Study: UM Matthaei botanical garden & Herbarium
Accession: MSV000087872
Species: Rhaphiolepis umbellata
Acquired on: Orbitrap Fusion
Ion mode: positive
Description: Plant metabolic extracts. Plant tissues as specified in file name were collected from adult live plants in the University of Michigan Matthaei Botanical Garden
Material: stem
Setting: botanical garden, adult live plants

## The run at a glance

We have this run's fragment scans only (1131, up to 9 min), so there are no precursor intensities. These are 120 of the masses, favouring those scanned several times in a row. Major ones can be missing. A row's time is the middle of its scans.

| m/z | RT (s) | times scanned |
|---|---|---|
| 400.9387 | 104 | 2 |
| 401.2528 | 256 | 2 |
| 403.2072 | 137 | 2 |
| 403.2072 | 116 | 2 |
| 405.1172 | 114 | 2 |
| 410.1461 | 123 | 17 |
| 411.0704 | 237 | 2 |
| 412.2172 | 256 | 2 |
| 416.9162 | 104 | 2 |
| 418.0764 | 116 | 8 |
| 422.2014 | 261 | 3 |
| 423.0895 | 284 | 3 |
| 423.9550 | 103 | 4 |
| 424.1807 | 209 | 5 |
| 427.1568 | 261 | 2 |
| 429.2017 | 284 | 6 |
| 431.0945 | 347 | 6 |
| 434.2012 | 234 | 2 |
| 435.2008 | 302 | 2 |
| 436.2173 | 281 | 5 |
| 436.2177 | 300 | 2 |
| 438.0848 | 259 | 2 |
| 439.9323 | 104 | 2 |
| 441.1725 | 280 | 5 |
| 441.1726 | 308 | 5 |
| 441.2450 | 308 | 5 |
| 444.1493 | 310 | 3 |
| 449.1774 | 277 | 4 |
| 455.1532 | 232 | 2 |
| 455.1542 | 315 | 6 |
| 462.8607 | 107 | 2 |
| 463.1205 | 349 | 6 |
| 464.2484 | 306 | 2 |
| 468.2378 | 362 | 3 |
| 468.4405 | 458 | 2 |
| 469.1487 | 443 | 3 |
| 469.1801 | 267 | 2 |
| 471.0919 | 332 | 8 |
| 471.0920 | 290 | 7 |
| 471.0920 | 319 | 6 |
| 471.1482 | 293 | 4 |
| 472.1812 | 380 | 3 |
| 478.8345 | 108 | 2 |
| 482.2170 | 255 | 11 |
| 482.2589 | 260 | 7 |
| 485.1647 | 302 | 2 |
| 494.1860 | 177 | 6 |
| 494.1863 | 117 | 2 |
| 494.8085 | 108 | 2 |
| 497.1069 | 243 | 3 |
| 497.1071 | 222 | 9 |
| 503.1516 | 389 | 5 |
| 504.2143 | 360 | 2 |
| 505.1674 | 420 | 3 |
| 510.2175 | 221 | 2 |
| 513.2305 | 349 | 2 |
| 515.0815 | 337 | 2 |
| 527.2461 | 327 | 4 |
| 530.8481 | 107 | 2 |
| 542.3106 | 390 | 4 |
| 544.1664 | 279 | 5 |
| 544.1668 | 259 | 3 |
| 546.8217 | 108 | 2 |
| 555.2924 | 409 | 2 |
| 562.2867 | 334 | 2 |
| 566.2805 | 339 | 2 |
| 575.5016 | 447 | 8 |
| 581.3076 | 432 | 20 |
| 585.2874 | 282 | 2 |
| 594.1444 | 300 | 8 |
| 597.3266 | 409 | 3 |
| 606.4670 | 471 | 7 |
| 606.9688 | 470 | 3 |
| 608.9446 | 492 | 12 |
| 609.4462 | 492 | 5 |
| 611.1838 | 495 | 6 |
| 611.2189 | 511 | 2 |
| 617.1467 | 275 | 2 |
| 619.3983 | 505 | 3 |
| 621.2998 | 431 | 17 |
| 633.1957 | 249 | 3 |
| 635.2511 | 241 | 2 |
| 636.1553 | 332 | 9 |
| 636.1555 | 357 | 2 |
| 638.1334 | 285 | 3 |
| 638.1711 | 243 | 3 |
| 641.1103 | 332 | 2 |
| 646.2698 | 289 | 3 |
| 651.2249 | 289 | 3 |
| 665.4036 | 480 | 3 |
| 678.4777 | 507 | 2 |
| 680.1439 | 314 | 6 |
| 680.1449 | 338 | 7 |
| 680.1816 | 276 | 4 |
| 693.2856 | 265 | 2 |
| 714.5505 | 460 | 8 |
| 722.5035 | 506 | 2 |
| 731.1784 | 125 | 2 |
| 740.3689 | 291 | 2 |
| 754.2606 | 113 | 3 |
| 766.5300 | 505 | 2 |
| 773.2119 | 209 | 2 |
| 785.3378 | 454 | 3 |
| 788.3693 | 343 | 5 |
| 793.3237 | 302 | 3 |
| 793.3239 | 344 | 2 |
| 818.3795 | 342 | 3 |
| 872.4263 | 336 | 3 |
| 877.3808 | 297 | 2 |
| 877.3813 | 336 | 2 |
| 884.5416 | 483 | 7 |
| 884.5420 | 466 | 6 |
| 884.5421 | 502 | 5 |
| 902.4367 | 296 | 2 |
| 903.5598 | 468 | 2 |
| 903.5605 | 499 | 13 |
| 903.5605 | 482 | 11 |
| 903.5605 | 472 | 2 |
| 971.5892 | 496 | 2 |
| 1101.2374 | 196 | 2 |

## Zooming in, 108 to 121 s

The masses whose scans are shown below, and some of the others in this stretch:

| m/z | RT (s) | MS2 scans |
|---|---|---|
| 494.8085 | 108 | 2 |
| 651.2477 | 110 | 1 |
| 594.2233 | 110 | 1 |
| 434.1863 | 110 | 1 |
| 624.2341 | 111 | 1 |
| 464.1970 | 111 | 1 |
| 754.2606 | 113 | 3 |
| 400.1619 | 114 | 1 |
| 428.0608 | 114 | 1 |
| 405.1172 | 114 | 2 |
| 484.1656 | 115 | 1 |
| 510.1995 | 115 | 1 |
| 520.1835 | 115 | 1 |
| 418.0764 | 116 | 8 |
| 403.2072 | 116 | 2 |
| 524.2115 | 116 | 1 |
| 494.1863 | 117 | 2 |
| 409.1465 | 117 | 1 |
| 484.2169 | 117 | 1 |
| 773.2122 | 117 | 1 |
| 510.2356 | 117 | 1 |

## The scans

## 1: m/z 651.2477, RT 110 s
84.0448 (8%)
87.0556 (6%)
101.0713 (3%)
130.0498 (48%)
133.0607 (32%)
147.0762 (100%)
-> Small ions: 147.0762 C5H11N2O3+, 130.0498 C5H8NO3+, 87.0556 C3H7N2O+. Formula candidates: C41H35N2O6+, score 0.09. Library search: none.

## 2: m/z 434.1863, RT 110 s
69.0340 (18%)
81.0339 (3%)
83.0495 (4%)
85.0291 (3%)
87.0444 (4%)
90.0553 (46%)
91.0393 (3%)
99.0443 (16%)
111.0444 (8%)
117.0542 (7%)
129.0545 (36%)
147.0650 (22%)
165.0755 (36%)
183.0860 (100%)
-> Composition C15H32NO13+; not identified further. Confidence 0.97. Likely class: Glycerolipids. This scan alone may not settle the call.
Fragment ions:
- m/z 183.0860 C6H15O6+
- m/z 165.0755 C6H13O5+
- m/z 147.0650 C6H11O4+
- m/z 129.0545 C6H9O3+
- m/z 117.0542 C5H9O3+
- m/z 111.0444 C6H7O2+
- m/z 99.0443 C5H7O2+
- m/z 87.0444 C4H7O2+
- m/z 83.0495 C5H7O+
- m/z 69.0340 C4H5O+

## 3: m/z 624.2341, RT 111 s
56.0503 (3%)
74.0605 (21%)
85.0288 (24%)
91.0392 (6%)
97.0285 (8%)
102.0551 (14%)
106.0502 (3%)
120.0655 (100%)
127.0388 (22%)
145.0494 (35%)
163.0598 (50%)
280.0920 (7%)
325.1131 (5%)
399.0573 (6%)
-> Tentative composition C22H42NO19+. Another ion of the same compound would help confirm this. Confidence 0.81.
Fragment ions:
- m/z 325.1131 C12H21O10+
- m/z 163.0598 C6H11O5+
- m/z 145.0494 C6H9O4+
- m/z 127.0388 C6H7O3+
- m/z 120.0655 C4H10NO3+
- m/z 102.0551 C4H8NO2+
- m/z 97.0285 C5H5O2+
- m/z 91.0392 C3H7O3+
- m/z 85.0288 C4H5O2+
- m/z 74.0605 C3H8NO+

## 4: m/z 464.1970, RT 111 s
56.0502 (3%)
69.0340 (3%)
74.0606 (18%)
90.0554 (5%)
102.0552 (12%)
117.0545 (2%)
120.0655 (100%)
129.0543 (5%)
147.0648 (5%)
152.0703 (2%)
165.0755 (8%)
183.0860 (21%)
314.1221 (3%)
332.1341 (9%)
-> Formula candidates: C16H34NO14+, score 0.79. Assuming C16H34NO14+: peaks explained: 332.1341 C14H22NO8+, 183.0860 C6H15O6+, 165.0755 C6H13O5+, 147.0648 C6H11O4+, 129.0543 C6H9O3+. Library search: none.

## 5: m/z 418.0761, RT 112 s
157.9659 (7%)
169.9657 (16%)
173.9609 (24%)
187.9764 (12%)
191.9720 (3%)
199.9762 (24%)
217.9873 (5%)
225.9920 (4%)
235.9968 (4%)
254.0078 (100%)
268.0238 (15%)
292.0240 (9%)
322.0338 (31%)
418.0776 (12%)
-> Likely iron adduct ion: FeC12H26O12+. Confidence 0.61.

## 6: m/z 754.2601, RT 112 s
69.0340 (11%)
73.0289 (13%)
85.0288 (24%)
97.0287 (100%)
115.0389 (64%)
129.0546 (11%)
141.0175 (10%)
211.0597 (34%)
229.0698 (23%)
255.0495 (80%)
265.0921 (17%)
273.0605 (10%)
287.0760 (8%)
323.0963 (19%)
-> Tentatively COC1C(C(=O)O)OC(OC2C(OC3COC(OC4COC(O)C(O)C4O)C(O)C3O)OCC(OC3OCC(O)C(O)C3O)C2O)C(O)C1O or a related isomer (C27H44O23, [M+NH4]+). Confidence 0.52. Likely class: Organooxygen compounds.
Ranked candidates for C27H44O23 [M+NH4]+:
- 17% COC1C(C(=O)O)OC(OC2C(OC3COC(OC4COC(O)C(O)C4O)C(O)C3O)OCC(OC3OCC(O)C(O)C3O)C2O)C(O)C1O
- 3% COC1C(C(=O)O)OC(O)C(OC2OCC(OC3OCC(OC4OCC(OC5OCC(O)C(O)C5O)C(O)C4O)C(O)C3O)C(O)C2O)C1O
- 3% COC1C(C(=O)O)OC(OC2C(OC3COC(OC4COC(OC5COC(O)C(O)C5O)C(O)C4O)C(O)C3O)OCC(O)C2O)C(O)C1O
- 77% none of these
Fragment ions:
- m/z 323.0963 C12H19O10+
- m/z 287.0760 C12H15O8+
- m/z 273.0605 C11H13O8+
- m/z 265.0921 C10H17O8+
- m/z 255.0495 C11H11O7+
- m/z 229.0698 C10H13O6+
- m/z 211.0597 C10H11O5+
- m/z 141.0175 C6H5O4+
- m/z 129.0546 C6H9O3+
- m/z 115.0389 C5H7O3+
- m/z 97.0287 C5H5O2+
- m/z 85.0288 C4H5O2+
- m/z 73.0289 C3H5O2+
- m/z 69.0340 C4H5O+

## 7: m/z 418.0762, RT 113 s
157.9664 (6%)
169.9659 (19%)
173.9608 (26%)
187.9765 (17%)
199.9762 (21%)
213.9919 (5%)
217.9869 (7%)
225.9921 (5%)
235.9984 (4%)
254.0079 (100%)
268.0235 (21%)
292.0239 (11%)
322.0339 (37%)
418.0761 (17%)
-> Likely iron adduct ion: FeC12H26O12+. Confidence 0.61.

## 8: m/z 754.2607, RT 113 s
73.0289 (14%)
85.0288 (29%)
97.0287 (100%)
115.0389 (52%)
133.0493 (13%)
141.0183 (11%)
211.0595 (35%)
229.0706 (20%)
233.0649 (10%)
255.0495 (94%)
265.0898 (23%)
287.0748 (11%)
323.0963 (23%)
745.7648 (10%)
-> Tentatively COC1C(C(=O)O)OC(OC2C(OC3COC(OC4COC(O)C(O)C4O)C(O)C3O)OCC(OC3OCC(O)C(O)C3O)C2O)C(O)C1O or a related isomer (C27H44O23, [M+NH4]+). Confidence 0.52. Likely class: Organooxygen compounds.
Ranked candidates for C27H44O23 [M+NH4]+:
- 17% COC1C(C(=O)O)OC(OC2C(OC3COC(OC4COC(O)C(O)C4O)C(O)C3O)OCC(OC3OCC(O)C(O)C3O)C2O)C(O)C1O
- 3% COC1C(C(=O)O)OC(O)C(OC2OCC(OC3OCC(OC4OCC(OC5OCC(O)C(O)C5O)C(O)C4O)C(O)C3O)C(O)C2O)C1O
- 3% COC1C(C(=O)O)OC(OC2C(OC3COC(OC4COC(OC5COC(O)C(O)C5O)C(O)C4O)C(O)C3O)OCC(O)C2O)C(O)C1O
- 77% none of these
Fragment ions:
- m/z 323.0963 C12H19O10+
- m/z 287.0748 C12H15O8+
- m/z 255.0495 C11H11O7+
- m/z 233.0649 C9H13O7+
- m/z 229.0706 C10H13O6+
- m/z 211.0595 C10H11O5+
- m/z 141.0183 C6H5O4+
- m/z 133.0493 C5H9O4+
- m/z 115.0389 C5H7O3+
- m/z 97.0287 C5H5O2+
- m/z 85.0288 C4H5O2+
- m/z 73.0289 C3H5O2+

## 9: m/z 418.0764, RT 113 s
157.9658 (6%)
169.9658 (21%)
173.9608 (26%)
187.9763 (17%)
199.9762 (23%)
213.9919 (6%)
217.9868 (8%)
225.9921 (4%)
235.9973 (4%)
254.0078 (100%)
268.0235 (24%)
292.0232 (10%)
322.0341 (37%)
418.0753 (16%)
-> Likely iron adduct ion: FeC12H26O12+. Confidence 0.61.

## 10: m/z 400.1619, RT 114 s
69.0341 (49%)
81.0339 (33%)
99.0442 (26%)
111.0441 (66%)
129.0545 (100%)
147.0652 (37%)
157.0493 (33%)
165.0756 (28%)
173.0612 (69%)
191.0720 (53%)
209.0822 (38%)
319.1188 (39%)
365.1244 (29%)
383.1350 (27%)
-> Neutral losses: NH3 to 383.1350, H2O + NH3 to 365.1244. Small ions: 165.0756 C6H13O5+, 157.0493 C7H9O4+, 147.0652 C6H11O4+, 129.0545 C6H9O3+, 111.0441 C6H7O2+, 99.0442 C5H7O2+. No formula scored well. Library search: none.

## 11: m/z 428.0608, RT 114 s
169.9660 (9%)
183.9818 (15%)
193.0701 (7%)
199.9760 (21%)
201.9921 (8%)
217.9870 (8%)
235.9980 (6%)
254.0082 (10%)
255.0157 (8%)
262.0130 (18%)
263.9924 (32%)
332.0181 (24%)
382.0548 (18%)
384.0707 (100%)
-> Likely iron adduct ion: FeC13H24O12+. Confidence 0.67.

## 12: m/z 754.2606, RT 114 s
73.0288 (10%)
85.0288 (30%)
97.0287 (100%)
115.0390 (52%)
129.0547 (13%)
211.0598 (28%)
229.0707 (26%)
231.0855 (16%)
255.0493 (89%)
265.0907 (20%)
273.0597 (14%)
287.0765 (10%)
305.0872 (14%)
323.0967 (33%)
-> Tentatively COC1C(C(=O)O)OC(OC2C(OC3COC(OC4COC(O)C(O)C4O)C(O)C3O)OCC(OC3OCC(O)C(O)C3O)C2O)C(O)C1O or a related isomer (C27H44O23, [M+NH4]+). Confidence 0.52. Likely class: Organooxygen compounds.
Ranked candidates for C27H44O23 [M+NH4]+:
- 17% COC1C(C(=O)O)OC(OC2C(OC3COC(OC4COC(O)C(O)C4O)C(O)C3O)OCC(OC3OCC(O)C(O)C3O)C2O)C(O)C1O
- 3% COC1C(C(=O)O)OC(O)C(OC2OCC(OC3OCC(OC4OCC(OC5OCC(O)C(O)C5O)C(O)C4O)C(O)C3O)C(O)C2O)C1O
- 3% COC1C(C(=O)O)OC(OC2C(OC3COC(OC4COC(OC5COC(O)C(O)C5O)C(O)C4O)C(O)C3O)OCC(O)C2O)C(O)C1O
- 77% none of these
Fragment ions:
- m/z 323.0967 C12H19O10+
- m/z 305.0872 C12H17O9+
- m/z 287.0765 C12H15O8+
- m/z 273.0597 C11H13O8+
- m/z 265.0907 C10H17O8+
- m/z 255.0493 C11H11O7+
- m/z 231.0855 C10H15O6+
- m/z 229.0707 C10H13O6+
- m/z 211.0598 C10H11O5+
- m/z 129.0547 C6H9O3+
- m/z 115.0390 C5H7O3+
- m/z 97.0287 C5H5O2+
- m/z 85.0288 C4H5O2+
- m/z 73.0288 C3H5O2+

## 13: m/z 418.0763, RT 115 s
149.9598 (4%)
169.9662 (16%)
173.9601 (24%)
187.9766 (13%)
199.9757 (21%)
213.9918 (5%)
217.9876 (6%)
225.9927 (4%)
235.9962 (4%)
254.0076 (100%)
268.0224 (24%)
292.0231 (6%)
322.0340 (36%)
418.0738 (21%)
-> Likely iron adduct ion: FeC12H26O12+. Confidence 0.61.

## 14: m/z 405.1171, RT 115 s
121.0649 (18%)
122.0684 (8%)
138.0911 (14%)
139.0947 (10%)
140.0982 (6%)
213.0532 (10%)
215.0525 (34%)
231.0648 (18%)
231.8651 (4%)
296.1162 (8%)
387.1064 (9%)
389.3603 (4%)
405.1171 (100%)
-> Neutral losses: H2O to 387.1064. Small ions: 138.0911 C8H12NO+, 121.0649 C8H9O+. No formula scored well. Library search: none.

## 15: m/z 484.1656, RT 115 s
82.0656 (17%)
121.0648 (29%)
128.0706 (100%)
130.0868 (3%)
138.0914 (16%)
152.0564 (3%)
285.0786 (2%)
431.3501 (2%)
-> Formula candidates: C18H30NO14+, score 0.81. Assuming C18H30NO14+: fragment formulas: 138.0914 C8H12NO+, 128.0706 C6H10NO2+, 121.0648 C8H9O+, 82.0656 C5H8N+. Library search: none.

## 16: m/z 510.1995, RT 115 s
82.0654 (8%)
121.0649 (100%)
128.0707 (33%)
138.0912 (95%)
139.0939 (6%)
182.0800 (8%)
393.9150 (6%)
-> Small ions: 138.0912 C8H12NO+, 128.0707 C6H10NO2+, 121.0649 C8H9O+, 82.0654 C5H8N+. No formula scored well. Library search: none.

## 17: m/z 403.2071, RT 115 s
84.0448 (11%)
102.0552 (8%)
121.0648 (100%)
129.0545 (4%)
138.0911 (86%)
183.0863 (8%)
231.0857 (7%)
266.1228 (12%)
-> Formula candidates: C18H31N2O8+, score 0.80. Assuming C18H31N2O8+: assigned product ions: 266.1228 C10H20NO7+, 231.0857 C10H15O6+, 183.0863 C6H15O6+, 138.0911 C8H12NO+, 129.0545 C6H9O3+, 121.0648 C8H9O+, 102.0552 C4H8NO2+, 84.0448 C4H6NO+. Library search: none.

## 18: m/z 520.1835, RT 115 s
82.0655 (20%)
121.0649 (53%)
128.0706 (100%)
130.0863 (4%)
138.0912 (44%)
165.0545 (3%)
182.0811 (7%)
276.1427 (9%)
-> Small ions: 138.0912 C8H12NO+, 128.0706 C6H10NO2+, 121.0649 C8H9O+. No formula scored well. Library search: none.

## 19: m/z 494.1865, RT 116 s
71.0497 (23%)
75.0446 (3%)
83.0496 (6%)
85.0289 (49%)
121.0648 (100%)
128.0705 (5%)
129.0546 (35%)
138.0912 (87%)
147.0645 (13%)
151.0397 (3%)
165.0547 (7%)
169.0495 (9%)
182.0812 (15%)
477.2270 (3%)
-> Tentative composition C20H32NO13+. Confidence 0.55.
Fragment ions:
- m/z 182.0812 C9H12NO3+
- m/z 169.0495 C8H9O4+
- m/z 165.0547 C9H9O3+
- m/z 147.0645 C6H11O4+
- m/z 129.0546 C6H9O3+
- m/z 121.0648 C8H9O+
- m/z 85.0289 C4H5O2+
- m/z 83.0496 C5H7O+
- m/z 71.0497 C4H7O+

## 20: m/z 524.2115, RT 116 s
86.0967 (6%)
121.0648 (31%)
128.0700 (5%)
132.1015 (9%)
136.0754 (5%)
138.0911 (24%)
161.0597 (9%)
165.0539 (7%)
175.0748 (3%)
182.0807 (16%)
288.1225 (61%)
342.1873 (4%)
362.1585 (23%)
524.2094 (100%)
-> Composition C25H34NO11+; not identified further. Confidence 0.95. Likely class: Prenol lipids. This scan alone may not settle the call.
Ranked candidates:
- 5% C=CC1C(OC2OC(CO)C(O)C(O)C2O)OC=C(C(=O)OC)C1CCc1cc(C(=O)[O-])c[n+](CC)c1 as [M+H]+ (in silico)
- 4% C=CC1C(OC2OC(CO)C(O)C(O)C2O)OC=C(C(=O)OC)C1C=CC1=CC(C(=O)O)=C[N+](C)(C)C1 as [M]+ (in silico)
- 3% C=CC1C(OC2OC(CO)C(O)C(O)C2O)OC=C(C(=O)OC)C1CCc1ccc[n+](CCC(=O)O)c1 as [M]+ (in silico)
- 88% none of these
Fragment ions:
- m/z 524.2094 C25H34NO11+ (precursor)
- m/z 362.1585 C19H24NO6+
- m/z 288.1225 C16H18NO4+
- m/z 182.0807 C9H12NO3+
- m/z 175.0748 C11H11O2+
- m/z 165.0539 C9H9O3+
- m/z 161.0597 C10H9O2+
- m/z 138.0911 C8H12NO+
- m/z 136.0754 C8H10NO+
- m/z 132.1015 C6H14NO2+
- m/z 128.0700 C6H10NO2+
- m/z 121.0648 C8H9O+
- m/z 86.0967 C5H12N+

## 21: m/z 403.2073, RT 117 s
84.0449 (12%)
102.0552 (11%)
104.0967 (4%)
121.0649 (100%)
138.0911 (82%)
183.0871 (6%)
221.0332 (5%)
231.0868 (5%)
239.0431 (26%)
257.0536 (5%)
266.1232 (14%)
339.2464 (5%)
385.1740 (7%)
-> Small ions: 138.0911 C8H12NO+, 121.0649 C8H9O+, 102.0552 C4H8NO2+. No formula scored well. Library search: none.

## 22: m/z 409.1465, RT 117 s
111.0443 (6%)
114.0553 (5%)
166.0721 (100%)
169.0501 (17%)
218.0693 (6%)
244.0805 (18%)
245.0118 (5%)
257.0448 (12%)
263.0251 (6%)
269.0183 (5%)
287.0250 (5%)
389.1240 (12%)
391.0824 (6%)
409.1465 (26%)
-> Tentative composition C18H26NaO9+. This scan alone may not settle the call.

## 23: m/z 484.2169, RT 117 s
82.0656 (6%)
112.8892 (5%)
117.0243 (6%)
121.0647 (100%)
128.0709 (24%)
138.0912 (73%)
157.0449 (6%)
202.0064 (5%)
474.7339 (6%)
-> Tentative composition C23H34NO10+. Another ion of the same compound would help confirm this. Confidence 0.65.
Fragment ions:
- m/z 138.0912 C8H12NO+
- m/z 128.0709 C6H10NO2+
- m/z 121.0647 C8H9O+
- m/z 82.0656 C5H8N+

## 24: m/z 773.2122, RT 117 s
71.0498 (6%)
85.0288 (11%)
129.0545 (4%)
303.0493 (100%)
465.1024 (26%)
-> Likely formula C33H40O21 ([M+H]+, ion C33H41O21+). Confidence 1.00. Likely class: Flavonoids.
Ranked candidates for C33H40O21 [M+H]+:
- 8% CC1OC(OC2C(Oc3c(-c4ccc(O)c(O)c4)oc4cc(OC5OC(CO)C(O)C(O)C5O)cc(O)c4c3=O)OC(CO)C(O)C2O)C(O)C(O)C1O
- 4% CC1OC(OCC2OC(Oc3c(-c4ccc(O)cc4)oc4cc(O)c(OC5OC(CO)C(O)C(O)C5O)c(O)c4c3=O)C(O)C(O)C2O)C(O)C(O)C1O
- 3% CC1OC(OCC2OC(Oc3cc(O)c4c(=O)c(OC5OC(CO)C(O)C(O)C5O)c(-c5ccc(O)c(O)c5)oc4c3)C(O)C(O)C2O)C(O)C(O)C1O
- 85% none of these
Fragment ions:
- m/z 465.1024 C21H21O12+
- m/z 303.0493 C15H11O7+
- m/z 85.0288 C4H5O2+
- m/z 71.0498 C4H7O+

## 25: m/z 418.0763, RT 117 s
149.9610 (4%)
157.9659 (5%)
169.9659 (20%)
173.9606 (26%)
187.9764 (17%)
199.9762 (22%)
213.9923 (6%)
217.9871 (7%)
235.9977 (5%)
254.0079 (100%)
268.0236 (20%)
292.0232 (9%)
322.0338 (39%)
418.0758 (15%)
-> Likely iron adduct ion: FeC12H26O12+. Confidence 0.61.

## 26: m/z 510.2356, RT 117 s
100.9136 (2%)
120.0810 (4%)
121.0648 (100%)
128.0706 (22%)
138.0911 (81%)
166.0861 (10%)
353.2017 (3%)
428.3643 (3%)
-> Tentative composition C22H38NO12+. The selected precursor is its M+2 isotope peak. Confidence 0.51.

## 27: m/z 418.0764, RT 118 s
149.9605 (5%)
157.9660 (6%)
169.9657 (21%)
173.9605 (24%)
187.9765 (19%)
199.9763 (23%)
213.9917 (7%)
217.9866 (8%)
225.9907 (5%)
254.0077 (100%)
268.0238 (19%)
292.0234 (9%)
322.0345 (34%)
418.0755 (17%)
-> Likely iron adduct ion: FeC12H26O12+. Confidence 0.61.

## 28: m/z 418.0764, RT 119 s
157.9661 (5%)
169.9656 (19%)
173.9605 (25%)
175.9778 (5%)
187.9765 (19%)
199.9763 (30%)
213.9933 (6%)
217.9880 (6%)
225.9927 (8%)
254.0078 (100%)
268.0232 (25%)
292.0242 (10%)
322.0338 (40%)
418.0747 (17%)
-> Likely iron adduct ion: FeC12H26O12+. Confidence 0.61.

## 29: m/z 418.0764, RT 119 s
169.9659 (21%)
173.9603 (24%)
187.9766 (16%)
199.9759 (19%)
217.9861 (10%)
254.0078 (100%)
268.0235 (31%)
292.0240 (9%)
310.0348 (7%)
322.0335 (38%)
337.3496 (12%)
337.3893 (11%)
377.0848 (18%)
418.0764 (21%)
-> Likely iron adduct ion: FeC12H26O12+. Confidence 0.61.

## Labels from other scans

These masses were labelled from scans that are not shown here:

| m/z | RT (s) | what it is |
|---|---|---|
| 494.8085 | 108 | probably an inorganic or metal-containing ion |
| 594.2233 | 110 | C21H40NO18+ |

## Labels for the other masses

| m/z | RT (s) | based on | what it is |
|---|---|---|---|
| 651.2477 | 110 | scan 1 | not assigned |
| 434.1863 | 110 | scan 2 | probably C15H32NO13+ |
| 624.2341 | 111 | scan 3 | tentatively C22H42NO19+ |
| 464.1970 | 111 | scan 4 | not assigned |
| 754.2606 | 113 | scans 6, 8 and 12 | tentatively COC1C(C(=O)O)OC(OC2C(OC3COC(OC4COC(O)C(O)C4O)C(O)C3O)OCC(OC3OCC(O)C(O)C3O)C2O)C(O)C1O or an isomer, C27H44O23 [M+NH4]+ |
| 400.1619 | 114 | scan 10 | not assigned |
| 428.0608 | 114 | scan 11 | probably an iron adduct ion |
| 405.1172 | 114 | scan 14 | not assigned |
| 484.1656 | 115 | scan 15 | not assigned |
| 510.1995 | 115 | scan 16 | not assigned |
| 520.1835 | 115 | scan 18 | not assigned |
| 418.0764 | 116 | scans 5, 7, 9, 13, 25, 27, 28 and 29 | probably an iron adduct ion |
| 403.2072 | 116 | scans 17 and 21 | not assigned |
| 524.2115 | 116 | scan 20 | probably C25H34NO11+ |
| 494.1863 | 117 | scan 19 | tentatively C20H32NO13+ |
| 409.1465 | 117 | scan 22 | tentatively C18H26NaO9+ |
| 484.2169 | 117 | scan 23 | tentatively C23H34NO10+ |
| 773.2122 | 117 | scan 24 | probably C33H40O21 [M+H]+ |
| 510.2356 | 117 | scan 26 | perhaps an isotope peak of C22H38NO12+ |